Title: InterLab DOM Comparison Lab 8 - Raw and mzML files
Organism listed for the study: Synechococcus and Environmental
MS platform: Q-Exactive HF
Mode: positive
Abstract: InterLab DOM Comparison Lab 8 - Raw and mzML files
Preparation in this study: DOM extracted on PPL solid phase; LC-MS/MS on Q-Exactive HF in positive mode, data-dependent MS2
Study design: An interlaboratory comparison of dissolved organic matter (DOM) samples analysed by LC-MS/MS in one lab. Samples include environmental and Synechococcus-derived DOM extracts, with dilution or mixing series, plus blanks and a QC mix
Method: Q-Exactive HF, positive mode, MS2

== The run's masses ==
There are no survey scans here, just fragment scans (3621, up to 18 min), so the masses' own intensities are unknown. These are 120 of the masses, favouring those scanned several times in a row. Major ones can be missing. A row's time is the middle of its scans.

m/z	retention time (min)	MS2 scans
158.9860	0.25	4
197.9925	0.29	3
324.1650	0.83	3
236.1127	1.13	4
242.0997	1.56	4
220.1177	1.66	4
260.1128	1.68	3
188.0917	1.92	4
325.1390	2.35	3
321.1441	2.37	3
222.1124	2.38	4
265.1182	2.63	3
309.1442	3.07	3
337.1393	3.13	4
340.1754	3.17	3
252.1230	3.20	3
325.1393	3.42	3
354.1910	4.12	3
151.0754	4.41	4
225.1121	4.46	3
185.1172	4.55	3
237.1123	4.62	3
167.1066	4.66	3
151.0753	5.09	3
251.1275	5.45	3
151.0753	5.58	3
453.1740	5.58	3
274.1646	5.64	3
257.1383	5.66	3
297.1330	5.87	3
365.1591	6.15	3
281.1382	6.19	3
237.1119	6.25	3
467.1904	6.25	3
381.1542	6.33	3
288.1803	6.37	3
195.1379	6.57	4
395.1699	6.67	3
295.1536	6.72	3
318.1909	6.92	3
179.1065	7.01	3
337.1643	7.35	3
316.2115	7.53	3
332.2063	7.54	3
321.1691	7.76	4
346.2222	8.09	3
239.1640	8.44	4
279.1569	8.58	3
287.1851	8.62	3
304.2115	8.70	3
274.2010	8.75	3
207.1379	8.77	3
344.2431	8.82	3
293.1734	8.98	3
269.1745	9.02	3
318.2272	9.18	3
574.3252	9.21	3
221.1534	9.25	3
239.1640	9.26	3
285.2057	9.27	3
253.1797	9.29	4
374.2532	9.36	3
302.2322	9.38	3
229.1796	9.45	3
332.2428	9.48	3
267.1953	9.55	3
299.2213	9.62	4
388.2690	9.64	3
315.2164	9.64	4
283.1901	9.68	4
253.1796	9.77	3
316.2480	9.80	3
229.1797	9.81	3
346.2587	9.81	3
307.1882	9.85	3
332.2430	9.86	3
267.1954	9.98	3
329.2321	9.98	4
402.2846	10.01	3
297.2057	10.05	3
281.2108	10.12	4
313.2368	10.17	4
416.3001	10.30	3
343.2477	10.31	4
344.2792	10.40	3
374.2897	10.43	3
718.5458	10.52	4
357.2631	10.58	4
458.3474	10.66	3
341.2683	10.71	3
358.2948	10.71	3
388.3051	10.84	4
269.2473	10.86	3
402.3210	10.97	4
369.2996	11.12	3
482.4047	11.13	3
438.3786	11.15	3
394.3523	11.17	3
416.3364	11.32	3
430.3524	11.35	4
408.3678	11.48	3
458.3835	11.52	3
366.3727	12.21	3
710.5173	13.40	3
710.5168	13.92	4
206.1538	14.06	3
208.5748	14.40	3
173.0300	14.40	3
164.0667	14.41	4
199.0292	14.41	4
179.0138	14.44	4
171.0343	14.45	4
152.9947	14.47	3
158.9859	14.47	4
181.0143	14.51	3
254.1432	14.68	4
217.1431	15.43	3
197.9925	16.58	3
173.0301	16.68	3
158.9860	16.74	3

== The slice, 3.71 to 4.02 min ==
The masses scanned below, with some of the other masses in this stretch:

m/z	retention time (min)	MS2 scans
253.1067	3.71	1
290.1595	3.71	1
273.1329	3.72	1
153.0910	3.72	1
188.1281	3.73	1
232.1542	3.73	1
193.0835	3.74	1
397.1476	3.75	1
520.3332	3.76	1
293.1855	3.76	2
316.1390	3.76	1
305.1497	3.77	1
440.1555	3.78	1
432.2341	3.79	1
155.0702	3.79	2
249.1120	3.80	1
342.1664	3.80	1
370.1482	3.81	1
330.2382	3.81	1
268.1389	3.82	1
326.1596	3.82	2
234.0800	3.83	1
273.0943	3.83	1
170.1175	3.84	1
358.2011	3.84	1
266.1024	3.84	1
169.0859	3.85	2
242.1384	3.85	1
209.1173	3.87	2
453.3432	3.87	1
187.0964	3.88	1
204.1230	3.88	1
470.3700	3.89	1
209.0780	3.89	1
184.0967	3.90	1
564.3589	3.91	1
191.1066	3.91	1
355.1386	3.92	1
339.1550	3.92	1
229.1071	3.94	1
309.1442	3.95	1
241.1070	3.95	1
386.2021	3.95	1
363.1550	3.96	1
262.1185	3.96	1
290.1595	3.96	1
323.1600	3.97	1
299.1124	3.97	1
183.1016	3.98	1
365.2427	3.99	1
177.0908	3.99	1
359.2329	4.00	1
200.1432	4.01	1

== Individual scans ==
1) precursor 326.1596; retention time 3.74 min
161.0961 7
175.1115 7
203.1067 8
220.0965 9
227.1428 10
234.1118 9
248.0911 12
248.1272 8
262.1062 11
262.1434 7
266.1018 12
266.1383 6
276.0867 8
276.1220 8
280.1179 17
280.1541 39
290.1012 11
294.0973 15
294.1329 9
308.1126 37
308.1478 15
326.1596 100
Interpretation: Composition C16H24NO6+; not identified further. Class: Carboxylic acids and derivatives.
Peak formulas, by exact mass:
326.1596 = C16H24NO6+ precursor
280.1541 = C15H22NO4+ (CH2O2 lost)
280.1179 = C14H18NO5+ (C2H6O lost)
266.1383 = C14H20NO4+ (C2H4O2 lost)
262.1434 = C15H20NO3+ (CH2O2 + H2O lost)
220.0965 = C12H14NO3+ (C4H10O3 lost)
203.1067 = C13H15O2+ (C3H9NO4 lost)
175.1115 = C12H15O+ (C4H9NO5 lost)
161.0961 = C11H13O+ (C5H11NO5 lost)

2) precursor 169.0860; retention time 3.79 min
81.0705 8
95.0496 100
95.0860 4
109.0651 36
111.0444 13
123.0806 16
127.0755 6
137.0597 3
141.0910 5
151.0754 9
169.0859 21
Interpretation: Composition C9H13O3+; not identified further.
Peak formulas, by exact mass:
169.0859 = C9H13O3+ precursor
151.0754 = C9H11O2+ (H2O lost)
141.0910 = C8H13O2+ (CO lost)
127.0755 = C7H11O2+ (C2H2O lost)
123.0806 = C8H11O+ (CH2O2 lost)
111.0444 = C6H7O2+ (C3H6O lost)
109.0651 = C7H9O+ (C2H4O2 lost)
95.0860 = C7H11+ (C2H2O3 lost)
95.0496 = C6H7O+ (C3H6O2 lost)
81.0705 = C6H9+ (C3H4O3 lost)

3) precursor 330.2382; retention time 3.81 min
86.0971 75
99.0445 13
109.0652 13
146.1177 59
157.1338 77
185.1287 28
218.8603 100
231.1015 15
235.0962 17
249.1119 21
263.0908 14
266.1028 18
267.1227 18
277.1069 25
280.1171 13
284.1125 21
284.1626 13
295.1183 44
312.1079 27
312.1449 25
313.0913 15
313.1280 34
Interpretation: By mass alone: 157.1338 C8H17N2O+, 146.1177 C7H16NO2+, 109.0652 C7H9O+, 99.0445 C5H7O2+, 86.0971 C5H12N+. Commonly read as 86.0971 (leucine or isoleucine immonium), though other structures fit.

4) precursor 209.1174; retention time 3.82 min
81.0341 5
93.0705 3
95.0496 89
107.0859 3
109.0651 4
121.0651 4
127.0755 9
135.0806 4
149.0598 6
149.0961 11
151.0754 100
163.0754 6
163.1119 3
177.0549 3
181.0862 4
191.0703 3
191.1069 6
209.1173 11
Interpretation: Composition C12H17O3+; not identified further.
Peak formulas, by exact mass:
209.1173 = C12H17O3+ precursor
191.1069 = C12H15O2+ (H2O lost)
163.0754 = C10H11O2+ (C2H6O lost)
151.0754 = C9H11O2+ (C3H6O lost)
149.0961 = C10H13O+ (C2H4O2 lost)
149.0598 = C9H9O2+ (C3H8O lost)
127.0755 = C7H11O2+ (C5H6O lost)
109.0651 = C7H9O+ (C5H8O2 lost)
95.0496 = C6H7O+ (C6H10O2 lost)
81.0341 = C5H5O+ (C7H12O2 lost)

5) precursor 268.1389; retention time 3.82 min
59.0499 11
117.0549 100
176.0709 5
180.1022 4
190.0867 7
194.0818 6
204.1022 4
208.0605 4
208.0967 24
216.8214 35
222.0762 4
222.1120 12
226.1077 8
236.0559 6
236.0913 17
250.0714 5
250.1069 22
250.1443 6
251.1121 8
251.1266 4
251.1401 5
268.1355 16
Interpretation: Likely formula C10H18O7 ([M+NH4]+, ion C10H22NO7+). Class: Carboxylic acids and derivatives.
Peak formulas, by exact mass:
117.0549 = C5H9O3+ (C5H13NO4 lost)
59.0499 = C3H7O+

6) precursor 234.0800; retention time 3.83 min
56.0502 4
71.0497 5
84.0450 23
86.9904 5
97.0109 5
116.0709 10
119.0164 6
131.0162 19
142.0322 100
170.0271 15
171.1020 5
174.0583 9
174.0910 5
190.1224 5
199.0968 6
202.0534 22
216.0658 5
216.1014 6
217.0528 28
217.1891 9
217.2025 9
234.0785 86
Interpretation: Likely formula C9H15NO4S ([M+H]+, ion C9H16NO4S+). Class: Carboxylic acids and derivatives.
Peak formulas, by exact mass:
234.0785 = C9H16NO4S+ precursor
217.0528 = C9H13O4S+ (NH3 lost)
202.0534 = C8H12NO3S+ (CH4O lost)
174.0583 = C7H12NO2S+ (C2H4O2 lost)
171.1020 = C9H15O3+ (HNOS lost)
170.0271 = C7H8NO2S+
142.0322 = C6H8NOS+ (C3H8O3 lost)
131.0162 = C5H7O2S+ (C4H9NO2 lost)
119.0164 = C4H7O2S+ (C5H9NO2 lost)
116.0709 = C5H10NO2+ (C4H6O2S lost)
97.0109 = C5H5S+ (C4H11NO4 lost)
86.9904 = C3H3OS+ (C6H13NO3 lost)
84.0450 = C4H6NO+ (C5H10O3S lost)
71.0497 = C4H7O+ (C5H9NO3S lost)

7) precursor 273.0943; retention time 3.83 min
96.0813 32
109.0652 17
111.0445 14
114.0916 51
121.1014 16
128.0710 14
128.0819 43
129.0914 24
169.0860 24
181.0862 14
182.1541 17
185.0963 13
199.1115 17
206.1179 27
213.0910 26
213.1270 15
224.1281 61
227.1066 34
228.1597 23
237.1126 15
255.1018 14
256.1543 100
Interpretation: Comes out with scan 5, and together they fit one molecule, C10H18O7, as [M+NH4]+ there and [M+Na]+ here. So this ion is probably C10H18NaO7+.

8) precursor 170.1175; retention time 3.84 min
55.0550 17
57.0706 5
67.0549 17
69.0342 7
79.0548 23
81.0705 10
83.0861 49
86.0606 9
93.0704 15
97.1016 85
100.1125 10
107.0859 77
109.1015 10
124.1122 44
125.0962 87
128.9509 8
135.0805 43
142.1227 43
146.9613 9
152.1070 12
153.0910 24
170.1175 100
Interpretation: Composition C9H16NO2+; not identified further.
Possible structures for C9H17NO3 [M+H-H2O]+ (probability):
9-amino-9-oxononanoic acid, NC(=O)CCCCCCCC(=O)O 0.10
not listed 0.90
Peak formulas, by exact mass:
170.1175 = C9H16NO2+ precursor
153.0910 = C9H13O2+ (NH3 lost)
152.1070 = C9H14NO+ (H2O lost)
142.1227 = C8H16NO+ (CO lost)
135.0805 = C9H11O+ (H2O + NH3 lost)
125.0962 = C8H13O+ (CH3NO lost)
124.1122 = C8H14N+ (CH2O2 lost)
109.1015 = C8H13+ (CH3NO2 lost)
107.0859 = C8H11+ (CH5NO2 lost)
100.1125 = C6H14N+ (C3H2O2 lost)
97.1016 = C7H13+ (C2H3NO2 lost)
93.0704 = C7H9+ (C2H7NO2 lost)
86.0606 = C4H8NO+ (C5H8O lost)
83.0861 = C6H11+ (C3H5NO2 lost)
81.0705 = C6H9+ (C3H7NO2 lost)
79.0548 = C6H7+ (C3H9NO2 lost)
69.0342 = C4H5O+ (C5H11NO lost)
67.0549 = C5H7+ (C4H9NO2 lost)
57.0706 = C4H9+ (C5H7NO2 lost)
55.0550 = C4H7+ (C5H9NO2 lost)

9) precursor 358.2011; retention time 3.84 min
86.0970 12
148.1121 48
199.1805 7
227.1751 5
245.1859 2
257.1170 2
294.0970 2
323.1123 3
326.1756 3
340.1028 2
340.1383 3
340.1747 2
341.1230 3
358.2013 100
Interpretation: Tentative formulas, best first: C21H28NO4+, score 0.71. By mass alone: 148.1121 C10H14N+, 86.0970 C5H12N+. Commonly read as 86.0970 (leucine or isoleucine immonium), though other structures fit.

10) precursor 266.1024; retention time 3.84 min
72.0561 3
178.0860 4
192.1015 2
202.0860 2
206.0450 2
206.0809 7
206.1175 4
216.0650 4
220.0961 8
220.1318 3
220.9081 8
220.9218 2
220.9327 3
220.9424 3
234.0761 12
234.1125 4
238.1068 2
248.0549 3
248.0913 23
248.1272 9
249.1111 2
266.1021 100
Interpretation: Composition C13H16NO5+; not identified further.
Possible structures for C13H15NO5 [M+H]+ (probability):
CC12C=CC3(O1)C(C(=O)N1CCCOC13)C2C(=O)O 0.15
not listed 0.85
Peak formulas, by exact mass:
266.1021 = C13H16NO5+ precursor
248.0913 = C13H14NO4+ (H2O lost)
234.0761 = C12H12NO4+ (CH4O lost)
206.0809 = C11H12NO3+ (C2H4O2 lost)
206.0450 = C10H8NO4+ (C3H8O lost)
202.0860 = C12H12NO2+ (CH2O2 + H2O lost)
192.1015 = C11H14NO2+ (C2H2O3 lost)
178.0860 = C10H12NO2+ (C3H4O3 lost)

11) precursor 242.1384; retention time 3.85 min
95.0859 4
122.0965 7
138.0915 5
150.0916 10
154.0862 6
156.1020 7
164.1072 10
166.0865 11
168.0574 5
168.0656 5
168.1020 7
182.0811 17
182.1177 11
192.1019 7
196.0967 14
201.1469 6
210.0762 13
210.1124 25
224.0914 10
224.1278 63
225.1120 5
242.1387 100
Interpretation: Likely formula C12H19NO4 ([M+H]+, ion C12H20NO4+).
Peak formulas, by exact mass:
242.1387 = C12H20NO4+ precursor
225.1120 = C12H17O4+ (NH3 lost)
224.1278 = C12H18NO3+ (H2O lost)
210.1124 = C11H16NO3+ (CH4O lost)
196.0967 = C10H14NO3+ (C2H6O lost)
192.1019 = C11H14NO2+
182.1177 = C10H16NO2+ (C2H4O2 lost)
182.0811 = C9H12NO3+ (C3H8O lost)
168.1020 = C9H14NO2+ (C3H6O2 lost)
168.0656 = C8H10NO3+ (C4H10O lost)
166.0865 = C9H12NO2+ (C3H8O2 lost)
164.1072 = C10H14NO+ (C2H6O3 lost)
156.1020 = C8H14NO2+ (C4H6O2 lost)
154.0862 = C8H12NO2+ (C4H8O2 lost)
150.0916 = C9H12NO+ (C3H8O3 lost)
138.0915 = C8H12NO+ (C4H8O3 lost)
122.0965 = C8H12N+ (C4H8O4 lost)
95.0859 = C7H11+ (C5H9NO4 lost)

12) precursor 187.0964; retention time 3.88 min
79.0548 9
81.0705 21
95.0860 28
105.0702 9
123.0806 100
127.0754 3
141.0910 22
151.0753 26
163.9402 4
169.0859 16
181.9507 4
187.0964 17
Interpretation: Composition C9H15O4+; not identified further.
Peak formulas, by exact mass:
187.0964 = C9H15O4+ precursor
169.0859 = C9H13O3+ (H2O lost)
151.0753 = C9H11O2+ (2 H2O lost)
141.0910 = C8H13O2+ (CH2O2 lost)
123.0806 = C8H11O+ (CH2O2 + H2O lost)
105.0702 = C8H9+
95.0860 = C7H11+ (C2H4O4 lost)
81.0705 = C6H9+ (C3H6O4 lost)
79.0548 = C6H7+ (C3H8O4 lost)

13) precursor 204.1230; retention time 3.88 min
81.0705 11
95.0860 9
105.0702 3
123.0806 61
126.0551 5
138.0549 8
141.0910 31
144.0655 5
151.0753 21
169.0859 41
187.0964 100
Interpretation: Composition C9H18NO4+; not identified further.
Peak formulas, by exact mass:
187.0964 = C9H15O4+ (NH3 lost)
169.0859 = C9H13O3+ (H2O + NH3 lost)
151.0753 = C9H11O2+ (2 H2O + NH3 lost)
141.0910 = C8H13O2+ (CH5NO2 lost)
123.0806 = C8H11O+
95.0860 = C7H11+ (C2H7NO4 lost)
81.0705 = C6H9+ (C3H9NO4 lost)

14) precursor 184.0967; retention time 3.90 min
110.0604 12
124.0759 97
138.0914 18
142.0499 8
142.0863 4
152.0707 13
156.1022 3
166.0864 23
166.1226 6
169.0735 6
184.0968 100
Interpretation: Composition C9H14NO3+; not identified further.
Peak formulas, by exact mass:
184.0968 = C9H14NO3+ precursor
166.0864 = C9H12NO2+ (H2O lost)
152.0707 = C8H10NO2+ (CH4O lost)
142.0499 = C6H8NO3+ (C3H6 lost)
138.0914 = C8H12NO+ (CH2O2 lost)
124.0759 = C7H10NO+ (C2H4O2 lost)
110.0604 = C6H8NO+ (C3H6O2 lost)

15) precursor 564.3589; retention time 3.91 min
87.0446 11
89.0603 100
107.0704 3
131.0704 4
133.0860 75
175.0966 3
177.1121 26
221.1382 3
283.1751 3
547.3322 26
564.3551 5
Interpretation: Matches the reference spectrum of dodecaethylene glycol. Formula C24H50O13, ion [M+NH4]+, structure OCCOCCOCCOCCOCCOCCOCCOCCOCCOCCOCCOCCO. Belongs to Organic oxygen compounds / Organooxygen compounds.
Peak formulas, by exact mass:
564.3551 = C24H54NO13+ precursor
547.3322 = C24H51O13+ (NH3 lost)
221.1382 = C10H21O5+ (piece *CCOCCOCCOCCOCCO)
177.1121 = C8H17O4+ (piece *CCOCCOCCOCCO)
175.0966 = C8H15O4+
133.0860 = C6H13O3+ (piece *CCOCCOCCO)
131.0704 = C6H11O3+
89.0603 = C4H9O2+ (piece *CCOCCO)
87.0446 = C4H7O2+

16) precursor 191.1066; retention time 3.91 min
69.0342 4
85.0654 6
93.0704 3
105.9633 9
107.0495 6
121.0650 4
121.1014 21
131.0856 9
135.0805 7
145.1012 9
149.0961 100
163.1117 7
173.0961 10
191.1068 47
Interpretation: Composition C12H15O2+; not identified further.
Peak formulas, by exact mass:
191.1068 = C12H15O2+ precursor
173.0961 = C12H13O+ (H2O lost)
163.1117 = C11H15O+ (CO lost)
149.0961 = C10H13O+ (C2H2O lost)
145.1012 = C11H13+ (CH2O2 lost)
135.0805 = C9H11O+ (C3H4O lost)
131.0856 = C10H11+ (C2H4O2 lost)
121.1014 = C9H13+ (C3H2O2 lost)
107.0495 = C7H7O+ (C5H8O lost)
85.0654 = C5H9O+ (C7H6O lost)

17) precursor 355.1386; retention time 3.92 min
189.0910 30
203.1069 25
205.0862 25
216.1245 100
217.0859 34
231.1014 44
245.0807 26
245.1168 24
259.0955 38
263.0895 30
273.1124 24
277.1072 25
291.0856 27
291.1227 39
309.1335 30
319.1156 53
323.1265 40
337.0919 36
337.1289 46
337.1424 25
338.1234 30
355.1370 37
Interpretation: Likely formula C17H22O8 ([M+H]+, ion C17H23O8+).
Peak formulas, by exact mass:
355.1370 = C17H23O8+ precursor
337.1289 = C17H21O7+ (H2O lost)
309.1335 = C16H21O6+ (CH2O2 lost)
291.1227 = C16H19O5+ (CH2O2 + H2O lost)
277.1072 = C15H17O5+ (C2H6O3 lost)
273.1124 = C16H17O4+
245.1168 = C15H17O3+ (C2H6O5 lost)
245.0807 = C14H13O4+
231.1014 = C14H15O3+ (C3H8O5 lost)
217.0859 = C13H13O3+ (C4H10O5 lost)
205.0862 = C12H13O3+ (C5H10O5 lost)
203.1069 = C13H15O2+ (C4H8O6 lost)
189.0910 = C12H13O2+ (C5H10O6 lost)

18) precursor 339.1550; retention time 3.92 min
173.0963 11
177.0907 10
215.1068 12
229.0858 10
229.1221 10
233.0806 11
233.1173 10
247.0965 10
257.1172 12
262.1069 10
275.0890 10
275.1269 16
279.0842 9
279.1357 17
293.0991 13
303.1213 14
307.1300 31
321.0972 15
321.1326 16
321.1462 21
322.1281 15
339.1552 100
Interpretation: Best ion formula, uncertain: C16H23N2O6+.
Peak formulas, by exact mass:
339.1552 = C16H23N2O6+ precursor
321.1462 = C16H21N2O5+ (H2O lost)
307.1300 = C15H19N2O5+ (CH4O lost)
247.0965 = C14H15O4+ (C2H8N2O2 lost)
233.1173 = C14H17O3+ (C2H6N2O3 lost)
233.0806 = C13H13O4+ (C3H10N2O2 lost)
229.1221 = C15H17O2+ (CH6N2O4 lost)
229.0858 = C14H13O3+
215.1068 = C14H15O2+ (C2H8N2O4 lost)
177.0907 = C11H13O2+ (C5H10N2O4 lost)
173.0963 = C12H13O+ (C4H10N2O5 lost)

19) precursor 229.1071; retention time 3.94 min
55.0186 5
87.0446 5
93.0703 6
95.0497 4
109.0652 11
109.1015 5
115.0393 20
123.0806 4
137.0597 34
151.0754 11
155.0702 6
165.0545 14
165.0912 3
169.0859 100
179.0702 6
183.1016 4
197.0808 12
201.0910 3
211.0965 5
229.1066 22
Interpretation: Likely formula C11H16O5 ([M+H]+, ion C11H17O5+).
Peak formulas, by exact mass:
229.1066 = C11H17O5+ precursor
211.0965 = C11H15O4+ (H2O lost)
197.0808 = C10H13O4+ (CH4O lost)
183.1016 = C10H15O3+ (CH2O2 lost)
179.0702 = C10H11O3+
169.0859 = C9H13O3+ (C2H4O2 lost)
165.0545 = C9H9O3+
155.0702 = C8H11O3+ (C3H6O2 lost)
151.0754 = C9H11O2+ (C2H6O3 lost)
137.0597 = C8H9O2+ (C3H8O3 lost)
115.0393 = C5H7O3+ (C6H10O2 lost)
109.1015 = C8H13+ (C3H4O5 lost)
109.0652 = C7H9O+ (C4H8O4 lost)
93.0703 = C7H9+ (C4H8O5 lost)
87.0446 = C4H7O2+ (C7H10O3 lost)
55.0186 = C3H3O+ (C8H14O4 lost)

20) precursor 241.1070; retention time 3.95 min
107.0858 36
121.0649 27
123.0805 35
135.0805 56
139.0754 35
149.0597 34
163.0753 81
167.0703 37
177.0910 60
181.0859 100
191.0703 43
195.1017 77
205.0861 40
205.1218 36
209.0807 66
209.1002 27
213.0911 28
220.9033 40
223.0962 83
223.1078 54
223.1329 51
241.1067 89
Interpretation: Likely formula C12H16O5 ([M+H]+, ion C12H17O5+).
Peak formulas, by exact mass:
241.1067 = C12H17O5+ precursor
223.0962 = C12H15O4+ (H2O lost)
209.0807 = C11H13O4+ (CH4O lost)
205.0861 = C12H13O3+ (2 H2O lost)
195.1017 = C11H15O3+ (CH2O2 lost)
191.0703 = C11H11O3+
181.0859 = C10H13O3+ (C2H4O2 lost)
177.0910 = C11H13O2+ (CH2O2 + H2O lost)
167.0703 = C9H11O3+ (C3H6O2 lost)
163.0753 = C10H11O2+ (C2H6O3 lost)
149.0597 = C9H9O2+ (C3H8O3 lost)
139.0754 = C8H11O2+ (C4H6O3 lost)
135.0805 = C9H11O+ (C3H6O4 lost)
123.0805 = C8H11O+ (C4H6O4 lost)
121.0649 = C8H9O+ (C4H8O4 lost)
107.0858 = C8H11+ (C4H6O5 lost)

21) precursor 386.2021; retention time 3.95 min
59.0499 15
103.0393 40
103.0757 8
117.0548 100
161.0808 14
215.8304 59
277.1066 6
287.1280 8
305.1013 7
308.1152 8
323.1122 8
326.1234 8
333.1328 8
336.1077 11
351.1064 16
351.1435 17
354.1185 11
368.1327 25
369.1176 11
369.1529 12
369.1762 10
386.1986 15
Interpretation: Tentatively COC(=O)COCCOCCOCCOCCOCCOCC(=O)O or a related isomer (C15H28O10, [M+NH4]+). Class: Carboxylic acids and derivatives.
Possible structures for C15H28O10 [M+NH4]+ (probability):
COC(=O)COCCOCCOCCOCCOCCOCC(=O)O 0.27
not listed 0.73
Peak formulas, by exact mass:
386.1986 = C15H32NO10+ precursor
369.1762 = C15H29O10+ (NH3 lost)
161.0808 = C7H13O4+
117.0548 = C5H9O3+
103.0757 = C5H11O2+
103.0393 = C4H7O3+
59.0499 = C3H7O+

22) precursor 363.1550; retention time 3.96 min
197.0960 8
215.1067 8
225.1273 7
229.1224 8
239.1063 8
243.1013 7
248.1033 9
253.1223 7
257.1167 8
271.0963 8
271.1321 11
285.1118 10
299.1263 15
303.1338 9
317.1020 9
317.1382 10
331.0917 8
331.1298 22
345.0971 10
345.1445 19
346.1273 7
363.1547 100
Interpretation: Best ion formula, uncertain: C18H23N2O6+.
Peak formulas, by exact mass:
363.1547 = C18H23N2O6+ precursor
345.1445 = C18H21N2O5+ (H2O lost)
331.1298 = C17H19N2O5+ (CH4O lost)
317.1020 = C17H17O6+ (CH6N2 lost)
303.1338 = C16H19N2O4+ (C2H4O2 lost)
285.1118 = C17H17O4+ (CH6N2O2 lost)
271.0963 = C16H15O4+ (C2H8N2O2 lost)
253.1223 = C17H17O2+ (CH6N2O4 lost)
243.1013 = C15H15O3+ (C3H8N2O3 lost)
239.1063 = C16H15O2+ (C2H8N2O4 lost)
229.1224 = C15H17O2+ (C3H6N2O4 lost)
225.1273 = C16H17O+ (C2H6N2O5 lost)
215.1067 = C14H15O2+ (C4H8N2O4 lost)
197.0960 = C14H13O+ (C4H10N2O5 lost)

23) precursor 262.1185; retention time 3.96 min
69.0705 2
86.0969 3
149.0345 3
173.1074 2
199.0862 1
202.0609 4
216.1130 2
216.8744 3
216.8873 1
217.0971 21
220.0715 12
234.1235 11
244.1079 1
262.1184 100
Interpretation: Neutral formula C13H15N3O3 ([M+H]+); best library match Imazapyr, SMILES CC(C)C1(C)N=C(c2ncccc2C(=O)O)NC1=O.
Peak formulas, by exact mass:
262.1184 = C13H16N3O3+ precursor
244.1079 = C13H14N3O2+ (H2O lost)
234.1235 = C12H16N3O2+ (CO lost)
220.0715 = C10H10N3O3+ (C3H6 lost)
217.0971 = C12H13N2O2+ (CH3NO lost)
216.1130 = C12H14N3O+ (CH2O2 lost)
202.0609 = C10H8N3O2+ (C3H8O lost)
199.0862 = C12H11N2O+ (CH5NO2 lost)
173.1074 = C11H13N2+ (C2H3NO3 lost)
149.0345 = C7H5N2O2+ (C6H11NO lost)
86.0969 = C5H12N+ (C8H4N2O3 lost)
69.0705 = C5H9+ (C8H7N3O3 lost)

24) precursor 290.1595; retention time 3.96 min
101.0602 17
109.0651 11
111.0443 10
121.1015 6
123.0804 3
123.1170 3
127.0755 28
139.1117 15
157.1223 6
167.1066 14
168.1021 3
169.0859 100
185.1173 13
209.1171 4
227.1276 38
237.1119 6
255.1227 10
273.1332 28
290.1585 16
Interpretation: Composition C13H24NO6+; not identified further.
Peak formulas, by exact mass:
290.1585 = C13H24NO6+ precursor
273.1332 = C13H21O6+ (NH3 lost)
255.1227 = C13H19O5+ (H2O + NH3 lost)
237.1119 = C13H17O4+ (2 H2O + NH3 lost)
227.1276 = C12H19O4+ (CH5NO2 lost)
209.1171 = C12H17O3+
185.1173 = C10H17O3+ (C3H7NO3 lost)
169.0859 = C9H13O3+ (C4H11NO3 lost)
167.1066 = C10H15O2+ (C3H9NO4 lost)
157.1223 = C9H17O2+ (C4H7NO4 lost)
139.1117 = C9H15O+ (C4H9NO5 lost)
127.0755 = C7H11O2+ (C6H13NO4 lost)
121.1015 = C9H13+ (C4H11NO6 lost)
111.0443 = C6H7O2+ (C7H17NO4 lost)
109.0651 = C7H9O+ (C6H15NO5 lost)
101.0602 = C5H9O2+ (C8H15NO4 lost)

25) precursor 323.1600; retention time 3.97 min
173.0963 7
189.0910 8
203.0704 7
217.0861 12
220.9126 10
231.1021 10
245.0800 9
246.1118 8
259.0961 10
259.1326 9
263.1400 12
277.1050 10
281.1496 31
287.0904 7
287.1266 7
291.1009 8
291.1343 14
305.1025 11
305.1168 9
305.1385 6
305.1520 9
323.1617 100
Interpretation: Best ion formula, uncertain: C16H23N2O5+. This scan alone may not settle the call.
Peak formulas, by exact mass:
323.1617 = C16H23N2O5+ precursor
291.1343 = C15H19N2O4+ (CH4O lost)
281.1496 = C14H21N2O4+ (C2H2O lost)
263.1400 = C14H19N2O3+ (C2H4O2 lost)
259.0961 = C15H15O4+
231.1021 = C14H15O3+ (C2H8N2O2 lost)
217.0861 = C13H13O3+ (C3H10N2O2 lost)
203.0704 = C12H11O3+ (C4H12N2O2 lost)
189.0910 = C12H13O2+ (C4H10N2O3 lost)
173.0963 = C12H13O+ (C4H10N2O4 lost)

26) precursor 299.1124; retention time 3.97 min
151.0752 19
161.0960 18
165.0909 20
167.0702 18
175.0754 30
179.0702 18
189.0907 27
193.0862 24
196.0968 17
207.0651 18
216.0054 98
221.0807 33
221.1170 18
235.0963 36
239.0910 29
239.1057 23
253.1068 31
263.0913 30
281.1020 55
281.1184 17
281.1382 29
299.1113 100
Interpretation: Likely formula C14H18O7 ([M+H]+, ion C14H19O7+).
Peak formulas, by exact mass:
299.1113 = C14H19O7+ precursor
281.1020 = C14H17O6+ (H2O lost)
263.0913 = C14H15O5+ (2 H2O lost)
253.1068 = C13H17O5+ (CH2O2 lost)
239.0910 = C12H15O5+ (C2H4O2 lost)
235.0963 = C13H15O4+ (CH2O2 + H2O lost)
221.1170 = C13H17O3+ (CH2O4 lost)
221.0807 = C12H13O4+ (C2H6O3 lost)
207.0651 = C11H11O4+ (C3H8O3 lost)
193.0862 = C11H13O3+ (C3H6O4 lost)
189.0907 = C12H13O2+ (C2H6O5 lost)
179.0702 = C10H11O3+ (C4H8O4 lost)
175.0754 = C11H11O2+ (C3H8O5 lost)
167.0702 = C9H11O3+ (C5H8O4 lost)
165.0909 = C10H13O2+ (C4H6O5 lost)
161.0960 = C11H13O+ (C3H6O6 lost)
151.0752 = C9H11O2+ (C5H8O5 lost)

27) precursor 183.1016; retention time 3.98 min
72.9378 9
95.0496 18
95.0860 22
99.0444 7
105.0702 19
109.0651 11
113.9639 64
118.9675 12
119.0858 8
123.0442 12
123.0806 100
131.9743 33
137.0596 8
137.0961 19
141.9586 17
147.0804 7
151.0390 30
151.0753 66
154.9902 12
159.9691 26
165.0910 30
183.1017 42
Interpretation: Composition C10H15O3+; not identified further.
Peak formulas, by exact mass:
183.1017 = C10H15O3+ precursor
165.0910 = C10H13O2+ (H2O lost)
151.0753 = C9H11O2+ (CH4O lost)
147.0804 = C10H11O+ (2 H2O lost)
137.0961 = C9H13O+ (CH2O2 lost)
137.0596 = C8H9O2+ (C2H6O lost)
123.0806 = C8H11O+ (C2H4O2 lost)
123.0442 = C7H7O2+ (C3H8O lost)
119.0858 = C9H11+ (CH2O2 + H2O lost)
109.0651 = C7H9O+ (C3H6O2 lost)
105.0702 = C8H9+ (C2H6O3 lost)
99.0444 = C5H7O2+ (C5H8O lost)
95.0860 = C7H11+ (C3H4O3 lost)
95.0496 = C6H7O+ (C4H8O2 lost)

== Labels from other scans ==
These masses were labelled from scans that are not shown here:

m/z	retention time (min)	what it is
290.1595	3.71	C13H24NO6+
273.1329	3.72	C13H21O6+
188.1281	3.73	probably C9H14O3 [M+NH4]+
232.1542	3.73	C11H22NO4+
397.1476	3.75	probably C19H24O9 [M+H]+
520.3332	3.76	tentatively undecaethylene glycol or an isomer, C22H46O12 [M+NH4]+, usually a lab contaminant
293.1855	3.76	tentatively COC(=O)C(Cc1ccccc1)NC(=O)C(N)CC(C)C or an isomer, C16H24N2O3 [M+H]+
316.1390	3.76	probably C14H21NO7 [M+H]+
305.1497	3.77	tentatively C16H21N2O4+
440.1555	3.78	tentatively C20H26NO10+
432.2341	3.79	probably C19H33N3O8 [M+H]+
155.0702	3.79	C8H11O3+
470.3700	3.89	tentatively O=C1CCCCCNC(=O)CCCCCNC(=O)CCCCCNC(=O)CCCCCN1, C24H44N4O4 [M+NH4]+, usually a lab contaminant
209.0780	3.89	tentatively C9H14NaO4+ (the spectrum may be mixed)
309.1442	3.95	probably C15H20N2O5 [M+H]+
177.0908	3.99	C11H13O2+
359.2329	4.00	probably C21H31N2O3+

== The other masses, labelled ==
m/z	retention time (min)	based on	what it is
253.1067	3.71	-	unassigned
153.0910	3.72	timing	probably [M+H-H2O]+ of the molecule that gives 188.1281 (C9H14O3)
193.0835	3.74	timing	probably [M+Na]+ of the molecule that gives 188.1281 (C9H14O3)
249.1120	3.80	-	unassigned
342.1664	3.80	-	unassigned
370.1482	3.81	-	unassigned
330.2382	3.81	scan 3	unassigned
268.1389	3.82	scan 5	probably C10H18O7 [M+NH4]+
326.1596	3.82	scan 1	C16H24NO6+
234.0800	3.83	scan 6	probably C9H15NO4S [M+H]+
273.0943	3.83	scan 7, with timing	probably [M+Na]+ of the molecule that gives 268.1389 (C10H18O7)
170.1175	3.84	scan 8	C9H16NO2+
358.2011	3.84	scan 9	unassigned
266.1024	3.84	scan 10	C13H16NO5+
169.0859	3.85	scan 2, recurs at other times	C9H13O3+ (perhaps background, or a peak's tail)
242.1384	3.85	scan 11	probably C12H19NO4 [M+H]+
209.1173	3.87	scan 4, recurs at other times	C12H17O3+ (perhaps background, or a peak's tail)
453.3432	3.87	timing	probably [M+H]+ of the molecule that gives 470.3700 (tentatively O=C1CCCCCNC(=O)CCCCCNC(=O)CCCCCNC(=O)CCCCCN1), usually a lab contaminant
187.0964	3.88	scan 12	C9H15O4+
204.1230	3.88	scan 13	C9H18NO4+
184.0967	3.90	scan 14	C9H14NO3+
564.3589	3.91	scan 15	putatively dodecaethylene glycol, C24H50O13 [M+NH4]+, usually a lab contaminant
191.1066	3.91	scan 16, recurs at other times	C12H15O2+ (perhaps background, or a peak's tail)
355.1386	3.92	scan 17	probably C17H22O8 [M+H]+
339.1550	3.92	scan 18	tentatively C16H23N2O6+
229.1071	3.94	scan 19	probably C11H16O5 [M+H]+
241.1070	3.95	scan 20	probably C12H16O5 [M+H]+
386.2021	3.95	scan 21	tentatively COC(=O)COCCOCCOCCOCCOCCOCC(=O)O or an isomer, C15H28O10 [M+NH4]+, usually a lab contaminant
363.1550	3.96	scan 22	tentatively C18H23N2O6+
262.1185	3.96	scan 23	putatively Imazapyr, C13H15N3O3 [M+H]+
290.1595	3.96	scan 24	C13H24NO6+
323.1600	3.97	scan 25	tentatively C16H23N2O5+
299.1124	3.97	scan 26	probably C14H18O7 [M+H]+
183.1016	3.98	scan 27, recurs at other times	C10H15O3+ (perhaps background, or a peak's tail)
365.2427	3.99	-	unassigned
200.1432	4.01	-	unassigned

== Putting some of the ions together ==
- At 3.73 min, 3 masses probably come from one molecule, C9H14O3: 188.1281 [M+NH4]+, 193.0835 [M+Na]+ and 153.0910 [M+H-H2O]+.
- At 3.82 min, 2 masses probably come from one molecule, C10H18O7: 268.1389 [M+NH4]+ and 273.0943 [M+Na]+.
- At 3.89 min, 2 masses probably come from one molecule, tentatively O=C1CCCCCNC(=O)CCCCCNC(=O)CCCCCNC(=O)CCCCCN1 (C24H44N4O4), usually a lab contaminant: 470.3700 [M+NH4]+ and 453.3432 [M+H]+.